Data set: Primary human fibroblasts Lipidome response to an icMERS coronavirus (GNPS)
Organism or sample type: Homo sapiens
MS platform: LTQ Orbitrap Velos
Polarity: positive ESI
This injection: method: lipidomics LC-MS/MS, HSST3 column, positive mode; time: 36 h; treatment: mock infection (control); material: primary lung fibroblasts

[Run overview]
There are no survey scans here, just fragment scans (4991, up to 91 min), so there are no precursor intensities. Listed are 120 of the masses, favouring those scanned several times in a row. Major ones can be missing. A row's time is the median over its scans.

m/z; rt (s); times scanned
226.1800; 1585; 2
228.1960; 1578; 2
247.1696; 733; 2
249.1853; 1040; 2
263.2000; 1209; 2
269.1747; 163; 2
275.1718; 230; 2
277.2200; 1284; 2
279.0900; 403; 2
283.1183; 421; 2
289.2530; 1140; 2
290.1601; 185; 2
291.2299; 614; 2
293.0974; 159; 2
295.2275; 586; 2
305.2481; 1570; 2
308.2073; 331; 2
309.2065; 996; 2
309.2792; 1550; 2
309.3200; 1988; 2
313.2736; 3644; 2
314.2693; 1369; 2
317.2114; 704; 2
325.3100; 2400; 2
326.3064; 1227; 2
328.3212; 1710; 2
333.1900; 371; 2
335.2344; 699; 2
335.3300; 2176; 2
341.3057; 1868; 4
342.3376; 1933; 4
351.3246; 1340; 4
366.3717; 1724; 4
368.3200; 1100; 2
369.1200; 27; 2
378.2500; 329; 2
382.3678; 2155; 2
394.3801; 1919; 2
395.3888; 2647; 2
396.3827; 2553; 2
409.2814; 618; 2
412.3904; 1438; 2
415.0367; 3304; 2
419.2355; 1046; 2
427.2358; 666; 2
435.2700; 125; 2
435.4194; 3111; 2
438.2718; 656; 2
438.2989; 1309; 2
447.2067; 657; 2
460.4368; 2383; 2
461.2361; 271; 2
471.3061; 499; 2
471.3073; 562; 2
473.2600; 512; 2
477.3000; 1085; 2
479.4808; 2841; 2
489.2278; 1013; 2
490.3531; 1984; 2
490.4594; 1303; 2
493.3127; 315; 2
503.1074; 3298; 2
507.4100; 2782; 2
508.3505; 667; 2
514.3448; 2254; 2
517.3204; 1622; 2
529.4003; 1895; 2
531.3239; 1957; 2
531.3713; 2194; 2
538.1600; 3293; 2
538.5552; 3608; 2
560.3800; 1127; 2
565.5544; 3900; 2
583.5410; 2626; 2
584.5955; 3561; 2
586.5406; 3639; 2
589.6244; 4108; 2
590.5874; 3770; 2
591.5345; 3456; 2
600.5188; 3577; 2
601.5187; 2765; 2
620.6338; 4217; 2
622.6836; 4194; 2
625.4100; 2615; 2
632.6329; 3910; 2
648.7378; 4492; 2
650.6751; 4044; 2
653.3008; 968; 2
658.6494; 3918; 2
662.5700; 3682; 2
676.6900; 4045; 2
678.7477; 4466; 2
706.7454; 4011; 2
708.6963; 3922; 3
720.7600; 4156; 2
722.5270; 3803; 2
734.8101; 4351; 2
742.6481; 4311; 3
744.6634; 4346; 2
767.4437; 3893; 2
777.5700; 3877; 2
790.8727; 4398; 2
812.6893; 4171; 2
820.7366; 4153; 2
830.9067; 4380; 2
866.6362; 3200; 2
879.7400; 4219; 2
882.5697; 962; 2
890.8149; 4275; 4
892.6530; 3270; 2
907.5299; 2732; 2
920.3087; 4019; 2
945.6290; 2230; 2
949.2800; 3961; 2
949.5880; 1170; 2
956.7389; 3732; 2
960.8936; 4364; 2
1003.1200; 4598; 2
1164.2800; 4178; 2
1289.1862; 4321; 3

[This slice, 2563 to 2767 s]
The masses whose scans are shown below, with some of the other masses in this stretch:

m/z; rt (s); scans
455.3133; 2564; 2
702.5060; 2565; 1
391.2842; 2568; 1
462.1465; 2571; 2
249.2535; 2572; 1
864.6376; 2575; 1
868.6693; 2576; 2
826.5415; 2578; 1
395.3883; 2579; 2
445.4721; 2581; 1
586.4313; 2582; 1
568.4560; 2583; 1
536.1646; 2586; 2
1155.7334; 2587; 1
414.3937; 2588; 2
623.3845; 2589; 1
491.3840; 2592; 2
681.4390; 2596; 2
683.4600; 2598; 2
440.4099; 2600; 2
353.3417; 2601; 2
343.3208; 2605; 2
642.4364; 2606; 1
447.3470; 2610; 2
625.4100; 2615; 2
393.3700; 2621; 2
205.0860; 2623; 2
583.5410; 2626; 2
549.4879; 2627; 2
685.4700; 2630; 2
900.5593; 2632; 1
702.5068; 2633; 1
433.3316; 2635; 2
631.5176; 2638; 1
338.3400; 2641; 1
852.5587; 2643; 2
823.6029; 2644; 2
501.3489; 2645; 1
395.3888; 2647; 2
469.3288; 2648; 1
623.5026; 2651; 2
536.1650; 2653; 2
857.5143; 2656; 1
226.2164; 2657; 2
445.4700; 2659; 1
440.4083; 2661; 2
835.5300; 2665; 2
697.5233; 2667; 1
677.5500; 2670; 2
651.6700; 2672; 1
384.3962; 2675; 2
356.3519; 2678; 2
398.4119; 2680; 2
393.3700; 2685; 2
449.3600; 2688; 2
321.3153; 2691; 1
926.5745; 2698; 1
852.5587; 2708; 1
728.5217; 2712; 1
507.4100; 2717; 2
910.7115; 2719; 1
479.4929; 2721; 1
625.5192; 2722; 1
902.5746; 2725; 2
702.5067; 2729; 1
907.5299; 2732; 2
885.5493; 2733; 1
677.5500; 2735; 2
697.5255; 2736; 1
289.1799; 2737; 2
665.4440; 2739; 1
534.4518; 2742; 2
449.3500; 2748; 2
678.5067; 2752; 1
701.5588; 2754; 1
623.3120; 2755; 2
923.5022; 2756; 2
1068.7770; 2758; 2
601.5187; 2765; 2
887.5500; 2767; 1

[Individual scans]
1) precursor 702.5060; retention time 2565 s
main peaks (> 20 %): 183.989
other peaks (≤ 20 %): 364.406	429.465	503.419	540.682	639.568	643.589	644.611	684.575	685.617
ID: Ranked ion formulas (unconfirmed): C38H73NO8P+ 0.26.

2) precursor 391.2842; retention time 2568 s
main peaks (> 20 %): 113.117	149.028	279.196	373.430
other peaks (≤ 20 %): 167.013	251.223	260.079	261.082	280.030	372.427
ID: Ion formula probably C24H39O4+. Much of the strong signal is not assigned to this ion.

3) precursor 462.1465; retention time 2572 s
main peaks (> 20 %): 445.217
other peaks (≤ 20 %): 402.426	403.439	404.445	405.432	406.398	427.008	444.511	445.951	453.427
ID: Ion formula probably C22H30ClNNaO4S+. This scan alone may not settle the call. Much of the strong signal is not assigned to this ion.

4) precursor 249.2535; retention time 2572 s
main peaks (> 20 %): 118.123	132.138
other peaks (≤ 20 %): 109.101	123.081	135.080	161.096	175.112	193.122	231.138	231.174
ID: Fragments with one fitting formula: 132.138 C7H18NO+, 118.123 C6H16NO+.

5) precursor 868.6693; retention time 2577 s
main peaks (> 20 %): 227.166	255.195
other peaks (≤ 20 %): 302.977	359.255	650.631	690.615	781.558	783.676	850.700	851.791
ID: The ion is C46H94NO13+. This scan alone may not settle the call.
Peak assignments:
  227.166: C16H21N+•
  255.195: C15H27O3+

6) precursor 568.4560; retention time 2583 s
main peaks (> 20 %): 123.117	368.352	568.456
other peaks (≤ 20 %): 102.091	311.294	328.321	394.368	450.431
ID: Likely formula C33H61NO6 ([M+H]+, ion C33H62NO6+).
Chance of each structure for C33H61NO6 [M+H]+:
  CCCCCCCCCCCCCCCCCC(=O)OCCN1C(C)(C)CC(OC(=O)CCC(=O)O)CC1(C)C (in silico) (0.21)
  other (0.79)
Peak assignments:
  123.117: C9H15+
  311.294: C20H39O2+
  328.321: C20H42NO2+
  368.352: C23H46NO2+
  394.368: C25H48NO2+
  568.456: C33H62NO6+ precursor

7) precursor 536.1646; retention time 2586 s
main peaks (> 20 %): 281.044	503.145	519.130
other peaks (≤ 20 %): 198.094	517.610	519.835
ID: Likely siloxane background ion. This scan alone may not settle the call.

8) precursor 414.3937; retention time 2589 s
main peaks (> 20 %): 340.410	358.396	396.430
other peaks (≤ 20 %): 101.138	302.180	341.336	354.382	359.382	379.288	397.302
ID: Ion formula probably C25H52NO3+. This scan alone may not settle the call.

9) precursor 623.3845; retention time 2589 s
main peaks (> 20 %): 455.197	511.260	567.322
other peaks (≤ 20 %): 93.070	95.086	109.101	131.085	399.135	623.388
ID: Ranked ion formulas (unconfirmed): C38H56O5P+ 0.09. Precursor loses C4H8 to 567.322.

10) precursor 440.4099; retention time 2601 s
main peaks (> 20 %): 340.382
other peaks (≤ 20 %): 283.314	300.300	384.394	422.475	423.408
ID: The ion is C27H54NO3+. This scan alone may not settle the call. Much of the strong signal is not assigned to this ion.

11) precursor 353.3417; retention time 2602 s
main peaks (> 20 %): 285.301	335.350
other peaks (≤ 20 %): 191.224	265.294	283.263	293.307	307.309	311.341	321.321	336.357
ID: The ion is C23H45O2+. This scan alone may not settle the call. Much of the strong signal is not assigned to this ion.

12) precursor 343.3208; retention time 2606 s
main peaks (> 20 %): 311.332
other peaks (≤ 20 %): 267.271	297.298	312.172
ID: The ion is C21H43O3+.

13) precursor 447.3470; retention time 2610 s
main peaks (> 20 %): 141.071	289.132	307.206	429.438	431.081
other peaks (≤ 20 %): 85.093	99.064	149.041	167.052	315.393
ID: Ion formula probably C28H47O4+. Much of the strong signal is not assigned to this ion.

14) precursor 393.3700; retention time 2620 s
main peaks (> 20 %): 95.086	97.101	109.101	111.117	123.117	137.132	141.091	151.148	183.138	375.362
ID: Ion formula probably C26H49O2+.
Peak assignments:
  95.086: C7H11+
  97.101: C7H13+
  109.101: C8H13+
  111.117: C8H15+
  123.117: C9H15+
  137.132: C10H17+
  141.091: C8H13O2+
  151.148: C11H19+
  183.138: C11H19O2+
  375.362: C26H47O+ loss of H2O

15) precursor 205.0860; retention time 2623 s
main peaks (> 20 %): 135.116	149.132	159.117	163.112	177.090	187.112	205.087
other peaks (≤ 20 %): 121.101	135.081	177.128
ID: The ion is C12H13O3+. This scan alone may not settle the call.

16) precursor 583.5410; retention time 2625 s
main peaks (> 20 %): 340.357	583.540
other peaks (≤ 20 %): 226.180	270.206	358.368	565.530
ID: C35H71N2O4+ fits the precursor's mass; [M+H]+ of C35H70N2O4. Structure not assigned.
Peak assignments:
  270.206: C15H28NO3+
  340.357: C22H46NO+
  565.530: C35H69N2O3+ loss of H2O
  583.540: C35H71N2O4+ precursor

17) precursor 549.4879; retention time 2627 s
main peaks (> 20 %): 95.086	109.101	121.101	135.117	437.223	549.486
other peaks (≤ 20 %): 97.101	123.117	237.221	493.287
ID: The ion is C35H65O4+. This scan alone may not settle the call.
Peak assignments:
  95.086: C7H11+
  97.101: C7H13+
  109.101: C8H13+
  121.101: C9H13+
  123.117: C9H15+
  135.117: C10H15+
  237.221: C16H29O+
  549.486: C35H65O4+ precursor

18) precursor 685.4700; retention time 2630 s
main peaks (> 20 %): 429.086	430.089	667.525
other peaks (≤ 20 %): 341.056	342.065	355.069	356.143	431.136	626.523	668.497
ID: Likely siloxane background ion. This scan alone may not settle the call.

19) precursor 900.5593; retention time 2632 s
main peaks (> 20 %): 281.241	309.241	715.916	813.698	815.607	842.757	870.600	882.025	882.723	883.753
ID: Ion formula probably C47H83NO13P+.

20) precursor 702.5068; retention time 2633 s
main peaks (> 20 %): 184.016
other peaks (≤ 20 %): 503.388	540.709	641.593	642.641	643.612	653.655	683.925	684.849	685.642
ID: A weak lead: PC 30:2, C38H72NO8P, [M+H]+. This scan alone may not settle the call.
Peak assignments:
  184.016: C7H7NO3P+

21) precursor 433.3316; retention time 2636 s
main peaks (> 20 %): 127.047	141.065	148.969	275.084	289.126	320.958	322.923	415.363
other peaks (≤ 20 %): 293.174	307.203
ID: Ion formula probably C27H45O4+. This scan alone may not settle the call. Much of the strong signal is not assigned to this ion.

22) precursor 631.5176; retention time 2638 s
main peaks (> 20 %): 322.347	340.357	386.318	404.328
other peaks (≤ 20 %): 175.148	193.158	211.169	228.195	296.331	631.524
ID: Ranked ion formulas (unconfirmed): C37H67N4O4+ 0.25; C42H67N2O2+ 0.19.

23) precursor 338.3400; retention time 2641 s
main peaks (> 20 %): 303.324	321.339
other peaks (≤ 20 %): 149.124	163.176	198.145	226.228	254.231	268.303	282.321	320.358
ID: Likely formula C22H43NO ([M+H]+, ion C22H44NO+). This scan alone may not settle the call.

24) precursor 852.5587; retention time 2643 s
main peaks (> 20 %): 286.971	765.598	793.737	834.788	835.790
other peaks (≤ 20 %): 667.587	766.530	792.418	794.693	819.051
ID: Ion formula probably C43H83NO13P+. This ion alone may not settle the call.

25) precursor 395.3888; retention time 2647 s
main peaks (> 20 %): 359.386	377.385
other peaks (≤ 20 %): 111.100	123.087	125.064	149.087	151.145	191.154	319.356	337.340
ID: The ion is C26H51O2+. This scan alone may not settle the call. Much of the strong signal is not assigned to this ion.

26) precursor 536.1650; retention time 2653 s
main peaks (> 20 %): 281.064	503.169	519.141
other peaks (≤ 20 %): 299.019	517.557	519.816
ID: Likely siloxane background ion. This scan alone may not settle the call.

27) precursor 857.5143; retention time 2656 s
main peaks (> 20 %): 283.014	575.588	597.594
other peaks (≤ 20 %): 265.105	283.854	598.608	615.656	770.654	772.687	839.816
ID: Probably PI 34:2, C43H79O13P, as [M+Na]+.

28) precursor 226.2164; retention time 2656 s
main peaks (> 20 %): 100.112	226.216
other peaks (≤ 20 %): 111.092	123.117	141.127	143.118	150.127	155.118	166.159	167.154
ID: Ion formula probably C14H28NO+. This scan alone may not settle the call.
Peak assignments:
  100.112: C6H14N+
  123.117: C9H15+
  141.127: C9H17O+ loss of C5H11N
  166.159: C11H20N+ loss of C3H8O
  226.216: C14H28NO+ precursor

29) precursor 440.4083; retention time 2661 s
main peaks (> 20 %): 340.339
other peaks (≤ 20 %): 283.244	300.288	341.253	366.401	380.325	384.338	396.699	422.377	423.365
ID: The ion is C27H54NO3+. This scan alone may not settle the call. Much of the strong signal is not assigned to this ion.

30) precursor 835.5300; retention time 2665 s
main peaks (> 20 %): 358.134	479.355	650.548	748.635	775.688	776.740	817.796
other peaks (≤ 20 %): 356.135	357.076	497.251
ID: Ion formula probably C43H80O13P+. This ion alone may not settle the call. Much of the strong signal is not assigned to this ion.

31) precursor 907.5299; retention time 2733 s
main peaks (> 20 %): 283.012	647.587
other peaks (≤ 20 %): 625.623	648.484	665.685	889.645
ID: Ion formula probably C47H81NaO13P+.

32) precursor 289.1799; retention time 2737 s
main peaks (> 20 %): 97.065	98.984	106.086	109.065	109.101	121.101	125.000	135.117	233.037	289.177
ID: The ion is C18H25O3+.
Chance of each structure for C18H24O3 [M+H]+:
  CC1C2CCC3=CC(=O)C=CC3(C)C2CCC1(C)C(=O)O (0.17)
  CC1(C)CCC2C(CCC3=CC(=O)C=CC32C)C1C(=O)O (0.05)
  CC12CCC3C(CCC45CC(=O)CCC34O5)C1CCC2=O (0.04)
  other (0.74)
Peak assignments:
  97.065: C6H9O+
  109.065: C7H9O+
  109.101: C8H13+
  121.101: C9H13+
  135.117: C10H15+
  289.177: C18H25O3+ precursor

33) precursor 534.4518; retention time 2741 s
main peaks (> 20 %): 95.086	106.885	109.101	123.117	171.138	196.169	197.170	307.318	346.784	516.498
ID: Ion formula probably C33H60NO4+.

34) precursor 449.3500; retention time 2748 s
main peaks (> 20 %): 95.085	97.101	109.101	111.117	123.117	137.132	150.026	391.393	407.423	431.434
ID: Fragments with one fitting formula: 137.132 C10H17+, 123.117 C9H15+, 111.117 C8H15+, 109.101 C8H13+, 97.101 C7H13+, 95.085 C7H11+.

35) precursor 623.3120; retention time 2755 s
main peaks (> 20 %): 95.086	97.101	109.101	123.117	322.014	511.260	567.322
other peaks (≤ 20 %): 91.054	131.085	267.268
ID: Fragments with one fitting formula: 131.085 C10H11+, 123.117 C9H15+, 109.101 C8H13+, 97.101 C7H13+, 95.086 C7H11+, 91.054 C7H7+. Possible markers: 91.054 (benzyl or tropylium).

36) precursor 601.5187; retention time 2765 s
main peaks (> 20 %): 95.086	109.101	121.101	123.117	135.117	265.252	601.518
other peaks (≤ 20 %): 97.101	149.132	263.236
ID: Likely formula C39H70O5 ([M+H-H2O]+, ion C39H69O4+).
Peak assignments:
  95.086: C7H11+
  97.101: C7H13+
  109.101: C8H13+
  121.101: C9H13+
  123.117: C9H15+
  135.117: C10H15+
  149.132: C11H17+
  263.236: C18H31O+
  265.252: C18H33O+
  601.518: C39H69O4+ precursor

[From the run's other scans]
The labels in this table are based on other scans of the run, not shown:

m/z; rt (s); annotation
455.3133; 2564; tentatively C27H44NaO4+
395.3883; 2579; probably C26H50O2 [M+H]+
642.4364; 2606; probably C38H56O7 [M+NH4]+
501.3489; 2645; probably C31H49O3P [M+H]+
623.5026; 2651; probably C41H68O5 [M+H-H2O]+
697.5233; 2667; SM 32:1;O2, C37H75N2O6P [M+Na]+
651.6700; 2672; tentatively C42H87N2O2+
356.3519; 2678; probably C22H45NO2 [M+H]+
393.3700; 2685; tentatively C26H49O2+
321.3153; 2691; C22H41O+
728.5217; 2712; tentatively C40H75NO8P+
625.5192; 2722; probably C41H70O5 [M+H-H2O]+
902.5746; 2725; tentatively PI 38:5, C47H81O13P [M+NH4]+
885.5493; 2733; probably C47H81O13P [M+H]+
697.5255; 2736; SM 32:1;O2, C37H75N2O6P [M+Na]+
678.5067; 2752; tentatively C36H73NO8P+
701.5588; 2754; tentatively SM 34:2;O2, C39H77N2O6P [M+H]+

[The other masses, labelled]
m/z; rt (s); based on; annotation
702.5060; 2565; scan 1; unknown
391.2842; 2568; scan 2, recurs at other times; tentatively C24H39O4+ (the spectrum may be mixed) (perhaps background, or a peak's tail)
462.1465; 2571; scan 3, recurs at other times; tentatively C22H30ClNNaO4S+ (the spectrum may be mixed) (perhaps background, or a peak's tail)
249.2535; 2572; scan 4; unknown
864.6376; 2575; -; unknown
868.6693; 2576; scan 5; probably C46H94NO13+
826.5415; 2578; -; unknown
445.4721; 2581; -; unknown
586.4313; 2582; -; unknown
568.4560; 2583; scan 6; probably C33H61NO6 [M+H]+
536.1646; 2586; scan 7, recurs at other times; probably a siloxane background ion (perhaps background, or a peak's tail)
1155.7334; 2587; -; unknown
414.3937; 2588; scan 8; tentatively C25H52NO3+
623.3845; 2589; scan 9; unknown
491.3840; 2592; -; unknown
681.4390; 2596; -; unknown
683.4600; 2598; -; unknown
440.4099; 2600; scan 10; probably C27H54NO3+ (the spectrum may be mixed)
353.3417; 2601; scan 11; probably C23H45O2+ (the spectrum may be mixed)
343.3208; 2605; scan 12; probably C21H43O3+
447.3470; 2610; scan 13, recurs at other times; tentatively C28H47O4+ (the spectrum may be mixed) (perhaps background, or a peak's tail)
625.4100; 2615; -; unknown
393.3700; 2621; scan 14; tentatively C26H49O2+
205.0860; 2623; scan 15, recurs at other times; probably C12H13O3+ (perhaps background, or a peak's tail)
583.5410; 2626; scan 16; probably C35H70N2O4 [M+H]+
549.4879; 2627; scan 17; probably C35H65O4+
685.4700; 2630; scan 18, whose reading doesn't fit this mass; unknown
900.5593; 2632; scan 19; tentatively C47H83NO13P+
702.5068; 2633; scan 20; tentatively PC 30:2, C38H72NO8P [M+H]+
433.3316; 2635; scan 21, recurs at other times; tentatively C27H45O4+ (the spectrum may be mixed) (perhaps background, or a peak's tail)
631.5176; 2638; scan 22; unknown
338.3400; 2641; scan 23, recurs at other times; probably C22H43NO [M+H]+ (perhaps background, or a peak's tail)
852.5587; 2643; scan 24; tentatively C43H83NO13P+
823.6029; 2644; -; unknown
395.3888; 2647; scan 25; probably C26H51O2+ (the spectrum may be mixed)
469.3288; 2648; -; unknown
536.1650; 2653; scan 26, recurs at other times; probably a siloxane background ion (perhaps background, or a peak's tail)
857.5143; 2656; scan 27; likely PI 34:2, C43H79O13P [M+Na]+
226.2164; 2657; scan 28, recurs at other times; tentatively C14H28NO+ (perhaps background, or a peak's tail)
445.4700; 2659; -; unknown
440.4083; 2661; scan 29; probably C27H54NO3+ (the spectrum may be mixed)
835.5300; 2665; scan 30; tentatively C43H80O13P+ (the spectrum may be mixed)
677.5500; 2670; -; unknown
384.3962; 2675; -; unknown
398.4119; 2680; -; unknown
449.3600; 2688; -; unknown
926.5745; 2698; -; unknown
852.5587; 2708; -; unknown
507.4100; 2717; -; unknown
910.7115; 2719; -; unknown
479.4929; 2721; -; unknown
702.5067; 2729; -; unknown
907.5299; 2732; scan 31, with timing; probably [M+Na]+ of the molecule that gives 885.5493 (C47H81O13P)
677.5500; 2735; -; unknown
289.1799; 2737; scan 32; C18H25O3+
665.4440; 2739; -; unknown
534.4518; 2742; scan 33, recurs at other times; tentatively C33H60NO4+ (perhaps background, or a peak's tail)
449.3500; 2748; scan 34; unknown
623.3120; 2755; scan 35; unknown
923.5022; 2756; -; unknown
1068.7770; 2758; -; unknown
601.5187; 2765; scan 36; probably C39H70O5 [M+H-H2O]+
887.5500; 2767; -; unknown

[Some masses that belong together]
- At 2733 s, 2 masses probably come from one molecule, C47H81O13P: 885.5493 [M+H]+ and 907.5299 [M+Na]+.